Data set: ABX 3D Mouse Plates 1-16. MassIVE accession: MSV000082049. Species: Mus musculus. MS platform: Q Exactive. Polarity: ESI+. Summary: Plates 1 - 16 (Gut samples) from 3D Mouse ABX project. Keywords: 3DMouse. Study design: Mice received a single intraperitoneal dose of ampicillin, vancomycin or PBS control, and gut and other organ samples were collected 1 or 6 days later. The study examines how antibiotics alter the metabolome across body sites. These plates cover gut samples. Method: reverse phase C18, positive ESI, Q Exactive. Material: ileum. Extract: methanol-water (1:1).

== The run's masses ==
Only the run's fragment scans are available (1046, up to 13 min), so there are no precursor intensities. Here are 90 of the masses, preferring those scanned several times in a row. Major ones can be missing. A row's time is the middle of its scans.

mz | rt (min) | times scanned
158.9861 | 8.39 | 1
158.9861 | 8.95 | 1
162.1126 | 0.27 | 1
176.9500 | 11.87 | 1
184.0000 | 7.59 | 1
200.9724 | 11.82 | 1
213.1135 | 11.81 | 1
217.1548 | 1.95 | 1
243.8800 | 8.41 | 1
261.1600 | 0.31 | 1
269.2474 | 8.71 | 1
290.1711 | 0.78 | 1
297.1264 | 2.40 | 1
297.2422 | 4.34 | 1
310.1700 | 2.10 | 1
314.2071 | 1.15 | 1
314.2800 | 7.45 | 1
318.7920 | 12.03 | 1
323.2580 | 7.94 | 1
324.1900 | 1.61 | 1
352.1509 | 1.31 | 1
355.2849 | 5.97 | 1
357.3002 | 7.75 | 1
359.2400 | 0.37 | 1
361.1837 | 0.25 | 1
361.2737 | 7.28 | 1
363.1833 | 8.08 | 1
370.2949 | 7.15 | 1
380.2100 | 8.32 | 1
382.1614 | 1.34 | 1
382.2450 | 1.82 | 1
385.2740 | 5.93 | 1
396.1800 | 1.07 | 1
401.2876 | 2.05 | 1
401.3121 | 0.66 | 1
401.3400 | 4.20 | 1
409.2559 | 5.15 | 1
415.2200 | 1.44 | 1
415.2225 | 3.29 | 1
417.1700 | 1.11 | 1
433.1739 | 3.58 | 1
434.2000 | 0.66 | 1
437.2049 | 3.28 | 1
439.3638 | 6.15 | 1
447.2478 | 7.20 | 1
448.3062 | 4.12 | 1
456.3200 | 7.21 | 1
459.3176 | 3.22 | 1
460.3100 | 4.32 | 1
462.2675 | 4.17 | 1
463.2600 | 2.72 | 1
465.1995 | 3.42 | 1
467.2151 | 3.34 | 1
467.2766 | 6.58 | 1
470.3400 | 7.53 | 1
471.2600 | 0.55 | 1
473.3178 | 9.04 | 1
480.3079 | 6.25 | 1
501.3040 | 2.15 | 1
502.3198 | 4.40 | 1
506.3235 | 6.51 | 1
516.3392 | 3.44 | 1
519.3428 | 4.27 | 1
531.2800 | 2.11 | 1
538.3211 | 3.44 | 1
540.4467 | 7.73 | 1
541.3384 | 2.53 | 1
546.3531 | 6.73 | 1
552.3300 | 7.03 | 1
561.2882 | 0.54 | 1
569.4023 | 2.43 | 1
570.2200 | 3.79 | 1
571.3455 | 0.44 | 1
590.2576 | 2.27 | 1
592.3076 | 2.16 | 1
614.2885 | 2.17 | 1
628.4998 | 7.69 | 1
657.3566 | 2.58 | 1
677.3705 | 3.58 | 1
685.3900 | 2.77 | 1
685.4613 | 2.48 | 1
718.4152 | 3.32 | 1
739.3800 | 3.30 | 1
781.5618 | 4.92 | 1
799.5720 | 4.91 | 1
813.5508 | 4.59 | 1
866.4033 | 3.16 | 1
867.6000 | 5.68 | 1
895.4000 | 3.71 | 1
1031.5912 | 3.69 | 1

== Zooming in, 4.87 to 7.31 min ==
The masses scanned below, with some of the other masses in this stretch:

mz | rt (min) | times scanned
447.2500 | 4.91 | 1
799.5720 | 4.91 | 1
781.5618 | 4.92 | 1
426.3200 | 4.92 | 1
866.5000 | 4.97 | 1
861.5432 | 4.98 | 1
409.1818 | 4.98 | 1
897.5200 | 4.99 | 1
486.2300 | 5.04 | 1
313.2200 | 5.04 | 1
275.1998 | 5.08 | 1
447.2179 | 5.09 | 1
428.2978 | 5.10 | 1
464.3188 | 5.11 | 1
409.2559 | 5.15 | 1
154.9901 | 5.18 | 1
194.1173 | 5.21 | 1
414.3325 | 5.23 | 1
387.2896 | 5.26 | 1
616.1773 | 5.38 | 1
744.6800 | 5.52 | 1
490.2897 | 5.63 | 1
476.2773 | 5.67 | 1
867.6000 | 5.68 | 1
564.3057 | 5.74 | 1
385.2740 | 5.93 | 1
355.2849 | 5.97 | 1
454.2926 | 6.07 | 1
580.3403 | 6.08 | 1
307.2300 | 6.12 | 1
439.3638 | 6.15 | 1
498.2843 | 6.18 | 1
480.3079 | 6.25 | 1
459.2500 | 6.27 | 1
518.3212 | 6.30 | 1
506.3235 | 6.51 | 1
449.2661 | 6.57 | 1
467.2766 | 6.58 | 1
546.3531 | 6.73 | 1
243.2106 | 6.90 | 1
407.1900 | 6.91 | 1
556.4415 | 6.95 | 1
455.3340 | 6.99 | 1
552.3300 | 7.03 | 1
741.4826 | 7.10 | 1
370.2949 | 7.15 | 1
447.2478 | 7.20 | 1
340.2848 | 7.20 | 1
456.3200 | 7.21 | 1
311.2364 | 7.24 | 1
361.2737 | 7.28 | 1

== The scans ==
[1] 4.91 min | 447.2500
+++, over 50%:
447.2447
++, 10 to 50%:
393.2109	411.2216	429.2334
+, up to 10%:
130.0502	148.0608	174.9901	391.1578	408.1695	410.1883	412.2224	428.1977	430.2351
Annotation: By mass alone: 148.0608 C5H10NO4+, 130.0502 C5H8NO3+.

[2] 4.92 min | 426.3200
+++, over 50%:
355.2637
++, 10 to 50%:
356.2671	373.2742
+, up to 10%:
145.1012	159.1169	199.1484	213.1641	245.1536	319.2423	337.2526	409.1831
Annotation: Putatively cholic acid (C24H40O5, [M+NH4]+): CC(CCC(=O)O)C1CCC2C3C(O)CC4CC(O)CCC4(C)C3CC(O)C12C. Class: Steroids and steroid derivatives.
Peaks: m/z 145.1012 C11H13+; m/z 159.1169 C12H15+; m/z 199.1484 C15H19+; m/z 213.1641 C16H21+; m/z 337.2526 C24H33O+; m/z 355.2637 C24H35O2+; m/z 373.2742 C24H37O3+

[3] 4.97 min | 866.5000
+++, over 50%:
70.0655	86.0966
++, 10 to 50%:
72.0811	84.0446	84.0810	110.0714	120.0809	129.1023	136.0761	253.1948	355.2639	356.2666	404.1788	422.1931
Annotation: By mass alone: 136.0761 C8H10NO+, 120.0809 C8H10N+, 110.0714 C5H8N3+, 86.0966 C5H12N+, 84.0810 C5H10N+, 84.0446 C4H6NO+, 72.0811 C4H10N+, 70.0655 C4H8N+. Commonly read as 136.0761 (tyrosine immonium), 120.0809 (phenylalanine immonium), 110.0714 (histidine immonium), though other structures fit.

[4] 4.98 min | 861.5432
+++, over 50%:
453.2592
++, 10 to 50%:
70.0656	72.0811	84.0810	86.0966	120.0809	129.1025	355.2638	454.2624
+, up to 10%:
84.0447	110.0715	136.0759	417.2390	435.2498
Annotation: By mass alone: 136.0759 C8H10NO+, 120.0809 C8H10N+, 110.0715 C5H8N3+, 86.0966 C5H12N+, 84.0810 C5H10N+, 84.0447 C4H6NO+, 72.0811 C4H10N+, 70.0656 C4H8N+. Commonly read as 86.0966 (leucine or isoleucine immonium), 70.0656 (proline immonium), though other structures fit.

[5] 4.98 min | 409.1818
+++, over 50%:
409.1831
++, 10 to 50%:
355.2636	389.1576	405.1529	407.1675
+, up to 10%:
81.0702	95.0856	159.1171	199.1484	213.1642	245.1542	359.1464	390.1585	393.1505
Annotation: By mass alone: 159.1171 C12H15+, 95.0856 C7H11+, 81.0702 C6H9+.

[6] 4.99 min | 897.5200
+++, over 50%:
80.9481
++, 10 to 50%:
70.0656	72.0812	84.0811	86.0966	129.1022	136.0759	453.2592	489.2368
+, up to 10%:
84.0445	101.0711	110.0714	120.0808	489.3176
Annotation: By mass alone: 136.0759 C8H10NO+, 120.0808 C8H10N+, 110.0714 C5H8N3+, 86.0966 C5H12N+, 84.0811 C5H10N+, 84.0445 C4H6NO+, 72.0812 C4H10N+, 70.0656 C4H8N+. Commonly read as 86.0966 (leucine or isoleucine immonium), though other structures fit.

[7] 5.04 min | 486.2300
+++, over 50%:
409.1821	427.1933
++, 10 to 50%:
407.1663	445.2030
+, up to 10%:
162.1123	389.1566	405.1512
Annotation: Ranked ion formulas (unconfirmed): C18H36N3O12+ 0.15.

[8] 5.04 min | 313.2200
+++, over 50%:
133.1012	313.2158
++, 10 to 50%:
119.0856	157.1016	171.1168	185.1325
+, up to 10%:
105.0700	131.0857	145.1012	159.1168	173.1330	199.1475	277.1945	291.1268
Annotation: By mass alone: 105.0700 C8H9+.

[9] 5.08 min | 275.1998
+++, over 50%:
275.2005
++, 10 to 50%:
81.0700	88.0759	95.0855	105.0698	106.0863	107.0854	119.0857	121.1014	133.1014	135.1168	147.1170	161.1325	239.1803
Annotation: By mass alone: 161.1325 C12H17+, 147.1170 C11H15+, 135.1168 C10H15+, 133.1014 C10H13+, 121.1014 C9H13+, 119.0857 C9H11+, 107.0854 C8H11+, 105.0698 C8H9+, 95.0855 C7H11+, 81.0700 C6H9+.

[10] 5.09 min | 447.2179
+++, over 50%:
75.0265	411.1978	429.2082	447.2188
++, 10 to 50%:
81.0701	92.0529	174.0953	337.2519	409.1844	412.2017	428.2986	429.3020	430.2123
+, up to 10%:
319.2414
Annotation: Precursor loses H2O to 429.2082, 2 H2O to 411.1978. By mass alone: 81.0701 C6H9+.

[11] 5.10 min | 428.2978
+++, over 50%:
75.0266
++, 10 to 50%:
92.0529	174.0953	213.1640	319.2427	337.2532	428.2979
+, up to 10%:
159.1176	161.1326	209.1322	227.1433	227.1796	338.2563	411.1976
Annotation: Ion formula probably C27H42NOS+. Confidence 0.51.
Peaks: m/z 75.0266 C3H7S+; m/z 92.0529 C3H10NS+; m/z 159.1176 C12H15+; m/z 161.1326 C12H17+; m/z 174.0953 C8H16NOS+; m/z 209.1322 C16H17+; m/z 213.1640 C16H21+; m/z 227.1433 C16H19O+; m/z 227.1796 C17H23+; m/z 319.2427 C24H31+; m/z 337.2532 C24H33O+; m/z 428.2979 precursor
Candidates for C27H45NO3S [M+H-2H2O]+, with the chance of each: 0.19 CSCCNC(=O)CCC(C)C1CCC2C3C=CC4CC(O)CCC4(C)C3CC(O)C12C (in silico); 0.81 other

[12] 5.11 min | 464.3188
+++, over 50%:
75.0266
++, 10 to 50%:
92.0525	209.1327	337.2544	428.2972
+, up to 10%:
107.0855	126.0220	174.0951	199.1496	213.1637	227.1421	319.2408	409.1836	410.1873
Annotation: Tentatively CSCCNC(=O)CCC(C)C1CCC2C3C(O)CC4CC(O)CCC4(C)C3CC(O)C12C (C27H47NO4S, [M+H-H2O]+). Confidence 0.54. Likely class: Steroids and steroid derivatives. A better scan would help confirm this.
Peaks: m/z 75.0266 C3H7S+; m/z 92.0525 C3H10NS+; m/z 107.0855 C8H11+; m/z 126.0220 C2H8NO3S+; m/z 174.0951 C8H16NOS+; m/z 209.1327 C16H17+; m/z 213.1637 C16H21+; m/z 428.2972 C27H42NOS+
Candidates for C27H47NO4S [M+H-H2O]+, with the chance of each: 0.54 CSCCNC(=O)CCC(C)C1CCC2C3C(O)CC4CC(O)CCC4(C)C3CC(O)C12C; 0.08 CSCCNC(=O)CCC(C)C1CCC2C3C(O)C(O)C4CC(O)CCC4(C)C3CCC12C; 0.38 other

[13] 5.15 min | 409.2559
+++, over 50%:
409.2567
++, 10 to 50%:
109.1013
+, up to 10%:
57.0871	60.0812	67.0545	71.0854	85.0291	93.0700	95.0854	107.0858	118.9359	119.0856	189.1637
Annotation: Ion formula probably C21H38NaO6+. This ion alone may not settle the call. Confidence 0.64.
Peaks: m/z 67.0545 C5H7+; m/z 71.0854 C5H11+; m/z 85.0291 C4H5O2+; m/z 93.0700 C7H9+; m/z 95.0854 C7H11+; m/z 107.0858 C8H11+; m/z 109.1013 C8H13+; m/z 119.0856 C9H11+; m/z 189.1637 C14H21+; m/z 409.2567 precursor

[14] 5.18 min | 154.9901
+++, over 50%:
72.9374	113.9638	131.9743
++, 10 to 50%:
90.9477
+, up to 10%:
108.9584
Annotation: Likely inorganic or metal-containing ion. Confidence 0.80.

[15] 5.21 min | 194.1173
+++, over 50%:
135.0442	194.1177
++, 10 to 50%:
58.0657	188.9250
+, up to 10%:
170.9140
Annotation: Tentatively (4-carboxyphenyl)methyl-trimethylazanium, C[N+](C)(C)Cc1ccc(C(=O)O)cc1 or a related isomer (C11H16NO2, [M]+). Confidence 0.51. Likely class: Benzene and substituted derivatives.
Peaks: m/z 58.0657 C3H8N+; m/z 135.0442 C8H7O2+; m/z 194.1177 precursor
Candidates for C11H16NO2 [M]+, with the chance of each: 0.39 (4-carboxyphenyl)methyl-trimethylazanium, C[N+](C)(C)Cc1ccc(C(=O)O)cc1; 0.03 (3-carboxyphenyl)methyl-trimethylazanium, C[N+](C)(C)Cc1cccc(C(=O)O)c1; 0.58 other

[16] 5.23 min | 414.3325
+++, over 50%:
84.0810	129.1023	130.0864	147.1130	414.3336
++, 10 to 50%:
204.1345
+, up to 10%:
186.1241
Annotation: Ion C22H44N3O4+, likely [M+H]+ of C22H43N3O4; structure open. Confidence 0.90. Likely class: Carboxylic acids and derivatives. A better scan would help confirm this.
Peaks: m/z 84.0810 C5H10N+; m/z 130.0864 C6H12NO2+; m/z 147.1130 C6H15N2O2+; m/z 186.1241 C8H16N3O2+; m/z 204.1345 C8H18N3O3+; m/z 414.3336 precursor
Candidates for C22H43N3O4 [M+H]+, with the chance of each: 0.19 CCCCCCCCCCCCCC(=O)NCC(=O)NC(CCCCN)C(=O)O (in silico); 0.81 other

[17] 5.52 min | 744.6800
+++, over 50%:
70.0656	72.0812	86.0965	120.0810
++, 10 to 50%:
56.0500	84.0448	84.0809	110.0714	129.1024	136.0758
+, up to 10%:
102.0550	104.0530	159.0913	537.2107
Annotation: By mass alone: 159.0913 C10H11N2+, 136.0758 C8H10NO+, 120.0810 C8H10N+, 110.0714 C5H8N3+, 102.0550 C4H8NO2+, 86.0965 C5H12N+, 84.0809 C5H10N+, 84.0448 C4H6NO+, 72.0812 C4H10N+, 70.0656 C4H8N+, 56.0500 C3H6N+. Commonly read as 136.0758 (tyrosine immonium), 120.0810 (phenylalanine immonium), 110.0714 (histidine immonium), though other structures fit.

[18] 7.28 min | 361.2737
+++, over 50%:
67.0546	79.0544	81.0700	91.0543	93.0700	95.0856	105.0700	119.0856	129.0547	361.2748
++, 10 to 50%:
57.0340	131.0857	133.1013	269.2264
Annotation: Composition C23H37O3+; not identified further. Confidence 1.00.
Peaks: m/z 57.0340 C3H5O+; m/z 67.0546 C5H7+; m/z 79.0544 C6H7+; m/z 81.0700 C6H9+; m/z 91.0543 C7H7+; m/z 93.0700 C7H9+; m/z 95.0856 C7H11+; m/z 105.0700 C8H9+; m/z 119.0856 C9H11+; m/z 129.0547 C6H9O3+; m/z 131.0857 C10H11+; m/z 133.1013 C10H13+; m/z 269.2264 C20H29+; m/z 361.2748 precursor

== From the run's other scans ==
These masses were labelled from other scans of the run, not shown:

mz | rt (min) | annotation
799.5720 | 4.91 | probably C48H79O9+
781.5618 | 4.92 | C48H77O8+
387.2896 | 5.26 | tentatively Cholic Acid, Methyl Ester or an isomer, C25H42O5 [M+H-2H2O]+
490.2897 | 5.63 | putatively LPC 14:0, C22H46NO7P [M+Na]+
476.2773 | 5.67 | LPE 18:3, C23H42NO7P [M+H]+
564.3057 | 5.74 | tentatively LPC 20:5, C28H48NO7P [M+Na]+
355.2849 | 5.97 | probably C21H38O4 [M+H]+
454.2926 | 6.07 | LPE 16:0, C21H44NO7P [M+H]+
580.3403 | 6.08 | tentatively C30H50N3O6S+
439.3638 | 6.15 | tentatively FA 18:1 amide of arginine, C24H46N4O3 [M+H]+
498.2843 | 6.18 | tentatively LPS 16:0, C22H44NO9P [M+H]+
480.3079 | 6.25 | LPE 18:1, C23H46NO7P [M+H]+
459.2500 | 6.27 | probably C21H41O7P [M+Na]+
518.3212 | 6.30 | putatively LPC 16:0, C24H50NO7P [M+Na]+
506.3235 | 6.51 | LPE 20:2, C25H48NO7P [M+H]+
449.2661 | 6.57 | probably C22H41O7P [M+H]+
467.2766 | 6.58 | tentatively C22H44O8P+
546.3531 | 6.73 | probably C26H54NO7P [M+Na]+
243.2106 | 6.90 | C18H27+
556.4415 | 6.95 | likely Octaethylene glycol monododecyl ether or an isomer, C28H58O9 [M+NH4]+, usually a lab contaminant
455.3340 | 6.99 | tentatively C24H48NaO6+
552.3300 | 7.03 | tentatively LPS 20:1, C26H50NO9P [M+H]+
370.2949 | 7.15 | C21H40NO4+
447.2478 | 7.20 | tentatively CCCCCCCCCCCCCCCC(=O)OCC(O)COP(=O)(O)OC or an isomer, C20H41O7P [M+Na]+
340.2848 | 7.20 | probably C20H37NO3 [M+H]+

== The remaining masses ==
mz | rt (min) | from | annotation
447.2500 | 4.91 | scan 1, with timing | probably [M+K]+ of the molecule that gives 426.3200 (putatively cholic acid)
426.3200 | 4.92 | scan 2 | putatively cholic acid, C24H40O5 [M+NH4]+
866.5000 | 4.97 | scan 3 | unknown
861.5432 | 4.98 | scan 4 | unknown
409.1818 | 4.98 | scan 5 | unknown
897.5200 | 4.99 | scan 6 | unknown
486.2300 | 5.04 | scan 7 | unknown
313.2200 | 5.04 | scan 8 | unknown
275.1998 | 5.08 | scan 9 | unknown
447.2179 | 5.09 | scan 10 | unknown
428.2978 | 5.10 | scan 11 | tentatively C27H42NOS+
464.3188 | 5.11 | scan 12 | tentatively CSCCNC(=O)CCC(C)C1CCC2C3C(O)CC4CC(O)CCC4(C)C3CC(O)C12C, C27H47NO4S [M+H-H2O]+
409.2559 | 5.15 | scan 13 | tentatively C21H38NaO6+
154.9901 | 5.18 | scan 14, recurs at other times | probably an inorganic or metal-containing ion (perhaps background, or a peak's tail)
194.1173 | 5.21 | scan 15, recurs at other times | tentatively (4-carboxyphenyl)methyl-trimethylazanium or an isomer, C11H16NO2 [M]+, usually a lab contaminant (perhaps background, or a peak's tail)
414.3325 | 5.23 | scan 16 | probably C22H43N3O4 [M+H]+
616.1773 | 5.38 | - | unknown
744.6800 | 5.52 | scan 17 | unknown
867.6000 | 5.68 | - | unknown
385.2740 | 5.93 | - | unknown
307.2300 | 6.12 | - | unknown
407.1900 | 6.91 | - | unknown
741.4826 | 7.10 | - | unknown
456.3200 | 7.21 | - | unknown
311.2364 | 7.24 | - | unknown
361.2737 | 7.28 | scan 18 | C23H37O3+

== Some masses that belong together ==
- At 4.92 min, 2 masses probably come from one molecule, putatively cholic acid (C24H40O5): 426.3200 [M+NH4]+ and 447.2500 [M+K]+.